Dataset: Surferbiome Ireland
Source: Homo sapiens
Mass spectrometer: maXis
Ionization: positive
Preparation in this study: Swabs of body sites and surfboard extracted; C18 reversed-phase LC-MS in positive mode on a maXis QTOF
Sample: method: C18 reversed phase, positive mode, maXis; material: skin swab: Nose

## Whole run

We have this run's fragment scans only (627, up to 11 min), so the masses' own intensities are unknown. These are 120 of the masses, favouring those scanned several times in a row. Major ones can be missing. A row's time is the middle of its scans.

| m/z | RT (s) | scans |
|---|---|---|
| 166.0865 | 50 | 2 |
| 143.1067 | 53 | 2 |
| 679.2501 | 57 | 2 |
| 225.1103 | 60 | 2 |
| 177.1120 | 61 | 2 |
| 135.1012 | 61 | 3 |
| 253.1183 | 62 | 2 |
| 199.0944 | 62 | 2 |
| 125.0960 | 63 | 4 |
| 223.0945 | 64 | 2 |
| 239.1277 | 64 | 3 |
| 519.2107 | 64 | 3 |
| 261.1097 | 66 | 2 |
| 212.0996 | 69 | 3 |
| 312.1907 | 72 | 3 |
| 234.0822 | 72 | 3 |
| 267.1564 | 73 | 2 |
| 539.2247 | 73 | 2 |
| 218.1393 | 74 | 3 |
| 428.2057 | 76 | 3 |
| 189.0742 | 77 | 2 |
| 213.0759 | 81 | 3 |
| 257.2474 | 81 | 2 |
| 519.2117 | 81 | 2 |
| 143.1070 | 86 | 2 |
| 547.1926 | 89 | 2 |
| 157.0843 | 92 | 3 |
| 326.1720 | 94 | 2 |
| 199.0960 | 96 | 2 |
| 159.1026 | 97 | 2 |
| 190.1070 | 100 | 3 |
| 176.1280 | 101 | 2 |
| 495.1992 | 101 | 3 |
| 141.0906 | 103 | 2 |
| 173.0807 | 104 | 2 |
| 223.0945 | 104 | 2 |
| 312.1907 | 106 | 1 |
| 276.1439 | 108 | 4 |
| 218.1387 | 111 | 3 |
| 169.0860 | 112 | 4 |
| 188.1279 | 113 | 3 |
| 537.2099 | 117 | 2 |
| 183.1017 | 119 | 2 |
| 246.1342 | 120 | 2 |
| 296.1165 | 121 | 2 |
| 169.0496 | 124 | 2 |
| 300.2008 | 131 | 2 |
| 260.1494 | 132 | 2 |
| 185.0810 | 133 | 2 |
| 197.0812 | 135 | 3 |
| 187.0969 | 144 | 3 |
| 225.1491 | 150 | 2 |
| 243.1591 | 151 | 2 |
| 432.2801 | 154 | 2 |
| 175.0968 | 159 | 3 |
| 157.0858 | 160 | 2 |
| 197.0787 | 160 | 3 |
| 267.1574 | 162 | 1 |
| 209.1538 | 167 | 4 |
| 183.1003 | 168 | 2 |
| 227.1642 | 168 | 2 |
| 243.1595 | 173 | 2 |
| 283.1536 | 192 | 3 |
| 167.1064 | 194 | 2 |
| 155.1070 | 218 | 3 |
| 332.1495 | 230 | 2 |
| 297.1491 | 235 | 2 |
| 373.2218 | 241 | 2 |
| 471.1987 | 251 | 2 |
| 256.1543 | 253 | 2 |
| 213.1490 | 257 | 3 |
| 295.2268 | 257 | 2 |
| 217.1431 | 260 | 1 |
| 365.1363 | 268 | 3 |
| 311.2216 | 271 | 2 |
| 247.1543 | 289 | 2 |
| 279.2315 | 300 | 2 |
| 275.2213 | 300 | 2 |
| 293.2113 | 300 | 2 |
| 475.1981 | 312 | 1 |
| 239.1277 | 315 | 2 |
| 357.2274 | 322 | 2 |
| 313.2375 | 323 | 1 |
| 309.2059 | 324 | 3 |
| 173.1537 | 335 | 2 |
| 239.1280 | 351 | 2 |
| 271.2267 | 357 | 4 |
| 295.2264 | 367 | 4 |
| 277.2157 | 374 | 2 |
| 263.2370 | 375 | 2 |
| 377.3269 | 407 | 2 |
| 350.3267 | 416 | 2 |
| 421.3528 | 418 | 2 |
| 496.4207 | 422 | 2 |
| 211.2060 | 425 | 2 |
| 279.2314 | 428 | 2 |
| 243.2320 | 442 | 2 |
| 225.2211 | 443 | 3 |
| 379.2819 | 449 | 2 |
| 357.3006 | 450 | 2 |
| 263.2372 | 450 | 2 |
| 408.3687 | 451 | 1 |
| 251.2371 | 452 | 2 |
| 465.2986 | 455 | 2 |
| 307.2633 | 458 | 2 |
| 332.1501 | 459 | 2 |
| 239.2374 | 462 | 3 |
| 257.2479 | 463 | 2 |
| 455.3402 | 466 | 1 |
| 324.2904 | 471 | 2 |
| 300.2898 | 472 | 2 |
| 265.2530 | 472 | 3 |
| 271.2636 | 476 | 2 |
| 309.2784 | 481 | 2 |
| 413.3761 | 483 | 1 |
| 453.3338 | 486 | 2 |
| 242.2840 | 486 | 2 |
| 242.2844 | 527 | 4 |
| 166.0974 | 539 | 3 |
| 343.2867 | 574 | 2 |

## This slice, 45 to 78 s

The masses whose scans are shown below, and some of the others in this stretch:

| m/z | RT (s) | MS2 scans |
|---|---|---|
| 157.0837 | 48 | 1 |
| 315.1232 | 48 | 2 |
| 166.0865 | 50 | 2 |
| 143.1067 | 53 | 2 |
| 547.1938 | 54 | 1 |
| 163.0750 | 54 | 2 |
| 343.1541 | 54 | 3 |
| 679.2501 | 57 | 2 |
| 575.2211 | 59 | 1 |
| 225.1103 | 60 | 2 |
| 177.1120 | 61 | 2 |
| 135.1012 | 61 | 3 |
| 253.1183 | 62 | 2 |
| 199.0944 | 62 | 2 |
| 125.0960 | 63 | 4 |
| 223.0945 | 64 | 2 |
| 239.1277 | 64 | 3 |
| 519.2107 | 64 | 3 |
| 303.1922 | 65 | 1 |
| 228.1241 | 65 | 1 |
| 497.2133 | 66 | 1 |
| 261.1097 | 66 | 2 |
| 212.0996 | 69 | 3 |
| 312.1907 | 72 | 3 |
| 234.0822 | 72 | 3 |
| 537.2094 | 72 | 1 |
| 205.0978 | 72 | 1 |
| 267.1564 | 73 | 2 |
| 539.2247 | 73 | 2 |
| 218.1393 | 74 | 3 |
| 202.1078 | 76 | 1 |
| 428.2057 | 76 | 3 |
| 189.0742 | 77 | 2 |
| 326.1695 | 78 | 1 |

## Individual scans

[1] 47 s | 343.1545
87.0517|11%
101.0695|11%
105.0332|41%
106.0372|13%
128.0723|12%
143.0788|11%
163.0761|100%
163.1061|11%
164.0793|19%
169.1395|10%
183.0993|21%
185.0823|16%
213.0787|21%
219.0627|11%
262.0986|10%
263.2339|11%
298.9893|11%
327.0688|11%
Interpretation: Tentatively Di(propylene glycol) dibenzoate, CC(COCC(C)OC(=O)c1ccccc1)OC(=O)c1ccccc1 or a related isomer (C20H22O5, [M+H]+). Some main peaks are unassigned, so the spectrum may be mixed.

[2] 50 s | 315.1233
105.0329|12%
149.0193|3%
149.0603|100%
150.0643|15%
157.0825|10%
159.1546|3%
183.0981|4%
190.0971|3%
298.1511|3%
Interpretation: Tentatively Diethylene glycol dibenzoate, O=C(OCCOCCOC(=O)c1ccccc1)c1ccccc1 or a related isomer (C18H18O5, [M+H]+). This scan alone may not settle the call. Confidence 0.53.
Fragment ions: 149.0603 = C9H9O2+ loss of C9H10O3; 105.0329 = C7H5O+
Ranked candidates for C18H18O5 [M+H]+: 0.35 Diethylene glycol dibenzoate, O=C(OCCOCCOC(=O)c1ccccc1)c1ccccc1; 0.65 something else

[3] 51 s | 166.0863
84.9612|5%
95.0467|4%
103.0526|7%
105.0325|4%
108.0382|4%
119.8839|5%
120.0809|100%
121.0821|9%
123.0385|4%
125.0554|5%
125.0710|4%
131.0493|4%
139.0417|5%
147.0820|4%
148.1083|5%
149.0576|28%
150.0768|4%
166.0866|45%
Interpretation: Ion C9H12NO2+, likely [M+H]+ of C9H11NO2; structure open. Confidence 0.86.
Fragment ions: 166.0866 = C9H12NO2+ precursor; 131.0493 = C9H7O+ loss of H2O + NH3; 120.0809 = C8H10N+ loss of CH2O2; 105.0325 = C7H5O+ loss of C2H7NO
Ranked candidates for C9H11NO2 [M+H]+: 0.11 Phenylalanine, NC(Cc1ccccc1)C(=O)O; 0.89 something else

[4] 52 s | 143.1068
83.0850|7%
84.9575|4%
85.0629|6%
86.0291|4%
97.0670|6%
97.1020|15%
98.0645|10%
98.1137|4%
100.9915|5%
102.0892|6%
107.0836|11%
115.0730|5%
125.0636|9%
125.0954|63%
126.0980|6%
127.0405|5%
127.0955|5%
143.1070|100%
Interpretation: Ion formula C8H15O2+; adduct and structure open. Confidence 1.00.
Fragment ions: 143.1070 = C8H15O2+ precursor; 125.0954 = C8H13O+ loss of H2O; 97.1020 = C7H13+ loss of CH2O2; 83.0850 = C6H11+ loss of C2H4O2
Ranked candidates for C8H14O2 [M+H]+: 0.15 CCCC1CCCC(=O)O1; 0.06 gamma-Octanolactone, CCCCC1CCC(=O)O1; 0.06 4,6-dimethyloxepan-2-one, CC1COC(=O)CC(C)C1; 0.73 something else

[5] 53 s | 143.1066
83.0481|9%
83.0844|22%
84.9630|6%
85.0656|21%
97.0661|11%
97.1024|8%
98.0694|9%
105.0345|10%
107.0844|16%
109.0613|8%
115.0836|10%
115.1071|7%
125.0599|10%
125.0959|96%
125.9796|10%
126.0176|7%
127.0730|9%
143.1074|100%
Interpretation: Ion formula C8H15O2+; adduct and structure open. This scan alone may not settle the call. Confidence 0.98.
Fragment ions: 143.1074 = C8H15O2+ precursor; 125.0959 = C8H13O+ loss of H2O; 85.0656 = C5H9O+ loss of C3H6O; 83.0481 = C5H7O+ loss of C3H8O
Ranked candidates for C8H14O2 [M+H]+: 0.14 CCCC1CCCC(=O)O1; 0.06 gamma-Octanolactone, CCCCC1CCC(=O)O1; 0.05 4,6-dimethyloxepan-2-one, CC1COC(=O)CC(C)C1; 0.75 something else

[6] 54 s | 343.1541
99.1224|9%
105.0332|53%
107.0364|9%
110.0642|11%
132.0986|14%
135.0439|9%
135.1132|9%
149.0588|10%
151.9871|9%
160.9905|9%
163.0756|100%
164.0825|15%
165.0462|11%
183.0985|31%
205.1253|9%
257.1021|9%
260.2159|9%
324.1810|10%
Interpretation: Likely Di(propylene glycol) dibenzoate, CC(COCC(C)OC(=O)c1ccccc1)OC(=O)c1ccccc1 or a close isomer (C20H22O5, [M+H]+). Confidence 0.74.
Fragment ions: 164.0825 = C10H12O2+•; 163.0756 = C10H11O2+ loss of C10H12O3; 149.0588 = C9H9O2+ loss of C11H14O3; 135.0439 = C8H7O2+; 105.0332 = C7H5O+
Ranked candidates for C20H22O5 [M+H]+: 0.43 Di(propylene glycol) dibenzoate, CC(COCC(C)OC(=O)c1ccccc1)OC(=O)c1ccccc1; 0.21 2-(2-benzoyloxypropoxy)propyl benzoate, CC(COC(=O)c1ccccc1)OCC(C)OC(=O)c1ccccc1; 0.09 3-(3-benzoyloxypropoxy)propyl benzoate, O=C(OCCCOCCCOC(=O)c1ccccc1)c1ccccc1; 0.04 3-(2-benzoyloxypropoxy)propyl benzoate, CC(COCCCOC(=O)c1ccccc1)OC(=O)c1ccccc1; 0.23 something else

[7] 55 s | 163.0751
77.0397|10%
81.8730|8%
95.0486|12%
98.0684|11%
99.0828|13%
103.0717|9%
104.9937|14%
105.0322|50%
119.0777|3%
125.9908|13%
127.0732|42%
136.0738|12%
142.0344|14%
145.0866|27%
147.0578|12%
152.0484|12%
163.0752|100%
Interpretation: Best ion formula, uncertain: C10H11O2+. May be an in-source fragment.

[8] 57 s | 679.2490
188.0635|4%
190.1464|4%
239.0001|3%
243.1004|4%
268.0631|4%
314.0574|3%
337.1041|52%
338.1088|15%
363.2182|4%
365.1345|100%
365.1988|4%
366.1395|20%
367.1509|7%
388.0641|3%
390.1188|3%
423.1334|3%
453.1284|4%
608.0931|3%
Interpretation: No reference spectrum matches. Candidate ion formulas, none certain: C33H40N2NaO12+ 0.10.

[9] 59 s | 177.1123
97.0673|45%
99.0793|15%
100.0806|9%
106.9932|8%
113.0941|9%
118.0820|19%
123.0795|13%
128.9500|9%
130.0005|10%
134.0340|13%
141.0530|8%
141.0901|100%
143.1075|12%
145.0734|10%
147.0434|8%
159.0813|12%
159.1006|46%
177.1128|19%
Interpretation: Ion C8H17O4+, likely [M+H]+ of C8H16O4; structure open. Confidence 0.94.
Fragment ions: 177.1128 = C8H17O4+ precursor; 159.1006 = C8H15O3+ loss of H2O; 141.0901 = C8H13O2+ loss of 2 H2O; 123.0795 = C8H11O+ loss of 3 H2O
Ranked candidates for C8H16O4 [M+H]+: 0.13 2,3,5,6-tetramethyl-1,4-dioxane-2,5-diol, CC1OC(C)(O)C(C)OC1(C)O; 0.87 something else

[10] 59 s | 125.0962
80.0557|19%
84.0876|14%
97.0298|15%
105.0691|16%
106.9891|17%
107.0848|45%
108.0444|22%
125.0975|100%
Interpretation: Ion C8H13O+, likely [M+H]+ of C8H12O; structure open.

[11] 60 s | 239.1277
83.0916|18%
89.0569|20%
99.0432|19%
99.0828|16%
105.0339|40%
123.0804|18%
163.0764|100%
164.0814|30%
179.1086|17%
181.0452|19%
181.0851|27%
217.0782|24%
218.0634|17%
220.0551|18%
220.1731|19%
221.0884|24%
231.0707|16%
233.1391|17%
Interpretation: Ion C13H19O4+, likely [M+H]+ of C13H18O4; structure open. Some main peaks are unassigned, so the spectrum may be mixed.

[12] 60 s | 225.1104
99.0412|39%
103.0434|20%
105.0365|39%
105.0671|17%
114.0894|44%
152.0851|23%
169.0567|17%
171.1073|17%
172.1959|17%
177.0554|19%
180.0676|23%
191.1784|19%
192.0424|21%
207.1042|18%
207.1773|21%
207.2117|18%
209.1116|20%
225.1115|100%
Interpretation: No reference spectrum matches. Formula: undetermined.

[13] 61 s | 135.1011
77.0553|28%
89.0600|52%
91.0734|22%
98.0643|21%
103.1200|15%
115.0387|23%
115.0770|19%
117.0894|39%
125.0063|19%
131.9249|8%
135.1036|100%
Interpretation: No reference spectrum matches. Formula: undetermined. Losses from the precursor: H2O to 117.0894, C2H6O to 89.0600. Low-mass fragments fit 89.0600 C4H9O2+.

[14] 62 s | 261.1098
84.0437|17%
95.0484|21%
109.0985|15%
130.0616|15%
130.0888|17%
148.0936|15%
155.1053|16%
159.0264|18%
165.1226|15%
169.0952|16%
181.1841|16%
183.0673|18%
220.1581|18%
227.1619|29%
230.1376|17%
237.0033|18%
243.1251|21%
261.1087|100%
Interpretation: Appears at about the same time as scan 11, and together they fit one molecule, C13H18O4, as [M+H]+ there and [M+Na]+ here. The ion is then C13H18NaO4+.

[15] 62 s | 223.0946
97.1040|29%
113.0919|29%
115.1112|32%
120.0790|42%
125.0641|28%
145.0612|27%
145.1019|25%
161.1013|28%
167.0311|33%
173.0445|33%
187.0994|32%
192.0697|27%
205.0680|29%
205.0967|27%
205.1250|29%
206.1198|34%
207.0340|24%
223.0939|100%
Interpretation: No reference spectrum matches. Formula: undetermined. Losses from the precursor: C4H8 to 167.0311.

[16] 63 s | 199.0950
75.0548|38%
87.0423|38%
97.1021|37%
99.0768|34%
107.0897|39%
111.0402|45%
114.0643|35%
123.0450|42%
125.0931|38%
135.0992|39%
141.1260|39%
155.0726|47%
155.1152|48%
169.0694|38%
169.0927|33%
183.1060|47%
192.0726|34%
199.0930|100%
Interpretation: Comes out with scan 9, and together they fit one molecule, C8H16O4, as [M+H]+ there and [M+Na]+ here. So this ion is probably C8H16NaO4+.

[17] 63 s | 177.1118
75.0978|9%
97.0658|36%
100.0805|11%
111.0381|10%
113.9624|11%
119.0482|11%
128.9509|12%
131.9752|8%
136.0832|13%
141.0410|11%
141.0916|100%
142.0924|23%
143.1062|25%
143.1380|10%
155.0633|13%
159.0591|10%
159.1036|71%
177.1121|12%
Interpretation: Ion formula C8H17O4+; adduct and structure open. This scan alone may not settle the call.

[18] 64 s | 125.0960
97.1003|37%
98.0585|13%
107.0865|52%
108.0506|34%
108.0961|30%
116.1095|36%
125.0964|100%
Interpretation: Ion C8H13O+, likely [M+H]+ of C8H12O; structure open.

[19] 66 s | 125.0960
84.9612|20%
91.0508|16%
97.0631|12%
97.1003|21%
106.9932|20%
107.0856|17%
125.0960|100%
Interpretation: Ion C8H13O+, likely [M+H]+ of C8H12O; structure open.

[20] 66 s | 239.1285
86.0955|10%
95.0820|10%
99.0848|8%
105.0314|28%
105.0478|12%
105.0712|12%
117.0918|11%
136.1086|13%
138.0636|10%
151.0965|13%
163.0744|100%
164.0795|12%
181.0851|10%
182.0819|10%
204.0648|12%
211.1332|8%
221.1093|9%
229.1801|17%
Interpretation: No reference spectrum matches. Formula: undetermined. Low-mass fragments fit 117.0918 C6H13O2+, 86.0955 C5H12N+.

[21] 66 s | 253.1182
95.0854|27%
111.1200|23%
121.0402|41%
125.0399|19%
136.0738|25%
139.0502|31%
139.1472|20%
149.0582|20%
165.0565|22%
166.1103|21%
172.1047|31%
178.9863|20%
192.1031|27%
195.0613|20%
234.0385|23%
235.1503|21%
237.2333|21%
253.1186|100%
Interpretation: Best ion formula, uncertain: C12H17N2O4+. The call may need more than this one scan.

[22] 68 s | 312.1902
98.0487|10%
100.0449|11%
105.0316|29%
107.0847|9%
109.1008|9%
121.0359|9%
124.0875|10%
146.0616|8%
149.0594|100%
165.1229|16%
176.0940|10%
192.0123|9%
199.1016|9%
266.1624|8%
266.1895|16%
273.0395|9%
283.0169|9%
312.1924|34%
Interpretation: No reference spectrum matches. Formula: undetermined. Low-mass fragments fit 165.1229 C6H17N2O3+, 109.1008 C8H13+, 107.0847 C8H11+.

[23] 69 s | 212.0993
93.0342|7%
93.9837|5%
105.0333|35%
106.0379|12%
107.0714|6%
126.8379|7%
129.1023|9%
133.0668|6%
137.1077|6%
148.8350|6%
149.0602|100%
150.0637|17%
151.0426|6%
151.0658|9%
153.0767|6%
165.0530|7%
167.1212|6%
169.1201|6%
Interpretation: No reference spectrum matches. Formula: undetermined. Low-mass fragments fit 137.1077 C8H13N2+.

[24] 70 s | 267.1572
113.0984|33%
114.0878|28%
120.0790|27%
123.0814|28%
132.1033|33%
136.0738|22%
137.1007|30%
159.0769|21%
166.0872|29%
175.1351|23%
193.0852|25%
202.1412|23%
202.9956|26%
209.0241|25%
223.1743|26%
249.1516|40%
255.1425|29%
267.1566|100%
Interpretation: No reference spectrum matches. Formula: undetermined.

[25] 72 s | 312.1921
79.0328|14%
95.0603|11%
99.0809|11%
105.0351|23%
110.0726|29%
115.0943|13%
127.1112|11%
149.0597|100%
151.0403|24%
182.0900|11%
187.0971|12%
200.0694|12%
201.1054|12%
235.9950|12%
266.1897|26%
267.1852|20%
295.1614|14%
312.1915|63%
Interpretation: Best ion formula, uncertain: C15H26N3O4+.

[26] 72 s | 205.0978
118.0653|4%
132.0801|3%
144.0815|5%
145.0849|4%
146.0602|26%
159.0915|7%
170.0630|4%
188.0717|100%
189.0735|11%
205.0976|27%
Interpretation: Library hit: Tryptophan; C11H12N2O2; [M+H]+; NC(Cc1c[nH]c2ccccc12)C(=O)O. Alternative with the same formula: O=C(O)CNCc1c[nH]c2ccccc12. (Organoheterocyclic compounds / Indoles and derivatives).
Fragment ions: 205.0976 = C11H13N2O2+ precursor; 188.0717 = C11H10NO2+ loss of NH3; 159.0915 = C10H11N2+ loss of CH2O2; 146.0602 = C9H8NO+ loss of C2H5NO; 144.0815 = C10H10N+ loss of CH3NO2; 132.0801 = C9H10N+ loss of C2H3NO2; 118.0653 = C8H8N+ loss of C3H5NO2

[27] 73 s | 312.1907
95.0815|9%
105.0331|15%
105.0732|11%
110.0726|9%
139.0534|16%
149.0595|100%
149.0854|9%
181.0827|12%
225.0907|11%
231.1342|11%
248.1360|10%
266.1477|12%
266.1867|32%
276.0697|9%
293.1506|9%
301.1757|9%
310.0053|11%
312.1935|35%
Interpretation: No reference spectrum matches. Formula: undetermined. Losses from the precursor: C2H6O to 266.1477.

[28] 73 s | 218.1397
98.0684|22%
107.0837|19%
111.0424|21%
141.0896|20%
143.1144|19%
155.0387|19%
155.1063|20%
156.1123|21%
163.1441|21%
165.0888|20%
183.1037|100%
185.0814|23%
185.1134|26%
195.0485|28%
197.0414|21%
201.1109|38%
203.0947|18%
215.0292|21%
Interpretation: Best ion formula, uncertain: C10H20NO4+. Some main peaks are unassigned, so the spectrum may be mixed.

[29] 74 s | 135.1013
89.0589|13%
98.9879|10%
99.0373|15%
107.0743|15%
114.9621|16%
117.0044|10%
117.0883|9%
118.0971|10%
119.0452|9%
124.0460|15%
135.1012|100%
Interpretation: Ion formula C6H15O3+; adduct and structure open. This scan alone may not settle the call.

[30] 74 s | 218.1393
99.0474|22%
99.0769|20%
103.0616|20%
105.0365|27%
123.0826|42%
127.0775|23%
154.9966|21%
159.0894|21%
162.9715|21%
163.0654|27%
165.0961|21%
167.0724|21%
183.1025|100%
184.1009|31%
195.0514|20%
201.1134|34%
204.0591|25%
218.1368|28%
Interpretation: Ion formula C10H20NO4+; adduct and structure open. Some main peaks are unassigned, so the spectrum may be mixed.

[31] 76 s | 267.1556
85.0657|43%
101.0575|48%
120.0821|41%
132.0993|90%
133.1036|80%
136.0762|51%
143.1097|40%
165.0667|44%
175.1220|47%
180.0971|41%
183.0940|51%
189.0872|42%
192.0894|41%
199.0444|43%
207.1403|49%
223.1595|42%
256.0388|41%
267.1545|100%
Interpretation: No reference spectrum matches. Formula: undetermined. Low-mass fragments fit 85.0657 C5H9O+.

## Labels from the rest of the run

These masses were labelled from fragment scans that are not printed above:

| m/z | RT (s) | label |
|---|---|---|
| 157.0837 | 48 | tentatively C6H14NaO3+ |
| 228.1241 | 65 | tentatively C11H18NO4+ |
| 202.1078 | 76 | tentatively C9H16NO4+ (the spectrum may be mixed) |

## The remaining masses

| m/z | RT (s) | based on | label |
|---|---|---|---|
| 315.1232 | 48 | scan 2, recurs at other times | tentatively Diethylene glycol dibenzoate or an isomer, C18H18O5 [M+H]+, usually a lab contaminant (perhaps background, or a peak's tail) |
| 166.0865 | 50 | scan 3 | probably C9H11NO2 [M+H]+ |
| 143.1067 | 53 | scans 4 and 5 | C8H15O2+ |
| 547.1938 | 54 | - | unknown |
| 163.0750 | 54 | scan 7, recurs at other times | tentatively C10H11O2+ (perhaps background, or a peak's tail) |
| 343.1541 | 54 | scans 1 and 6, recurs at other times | likely Di(propylene glycol) dibenzoate or an isomer, C20H22O5 [M+H]+, usually a lab contaminant (perhaps background, or a peak's tail) |
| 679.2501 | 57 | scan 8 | unknown |
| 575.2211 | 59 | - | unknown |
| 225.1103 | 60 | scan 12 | unknown |
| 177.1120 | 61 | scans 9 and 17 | probably C8H16O4 [M+H]+ |
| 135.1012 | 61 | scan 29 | probably C6H15O3+ |
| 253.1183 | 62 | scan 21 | tentatively C12H17N2O4+ |
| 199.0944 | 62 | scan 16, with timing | probably [M+Na]+ of the molecule that gives 177.1120 (C8H16O4) |
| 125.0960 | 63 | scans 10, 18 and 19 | probably C8H12O [M+H]+ |
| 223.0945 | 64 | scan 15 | unknown |
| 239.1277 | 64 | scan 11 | probably C13H18O4 [M+H]+ (the spectrum may be mixed) |
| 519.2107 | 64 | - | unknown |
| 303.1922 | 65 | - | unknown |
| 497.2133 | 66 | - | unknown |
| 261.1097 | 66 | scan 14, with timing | probably [M+Na]+ of the molecule that gives 239.1277 (C13H18O4) |
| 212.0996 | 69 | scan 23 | unknown |
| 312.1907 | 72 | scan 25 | tentatively C15H26N3O4+ |
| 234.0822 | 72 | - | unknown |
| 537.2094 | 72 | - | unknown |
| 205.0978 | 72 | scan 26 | putatively Tryptophan or an isomer, C11H12N2O2 [M+H]+ |
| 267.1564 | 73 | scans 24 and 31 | unknown |
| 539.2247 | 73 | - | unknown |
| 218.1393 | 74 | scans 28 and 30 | tentatively C10H20NO4+ (the spectrum may be mixed) |
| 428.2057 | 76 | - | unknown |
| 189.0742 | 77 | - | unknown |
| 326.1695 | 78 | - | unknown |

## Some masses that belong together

- At 61 s, 2 masses probably come from one molecule, C8H16O4: 177.1120 [M+H]+ and 199.0944 [M+Na]+.
- At 64 s, 2 masses probably come from one molecule, C13H18O4: 239.1277 [M+H]+ and 261.1097 [M+Na]+.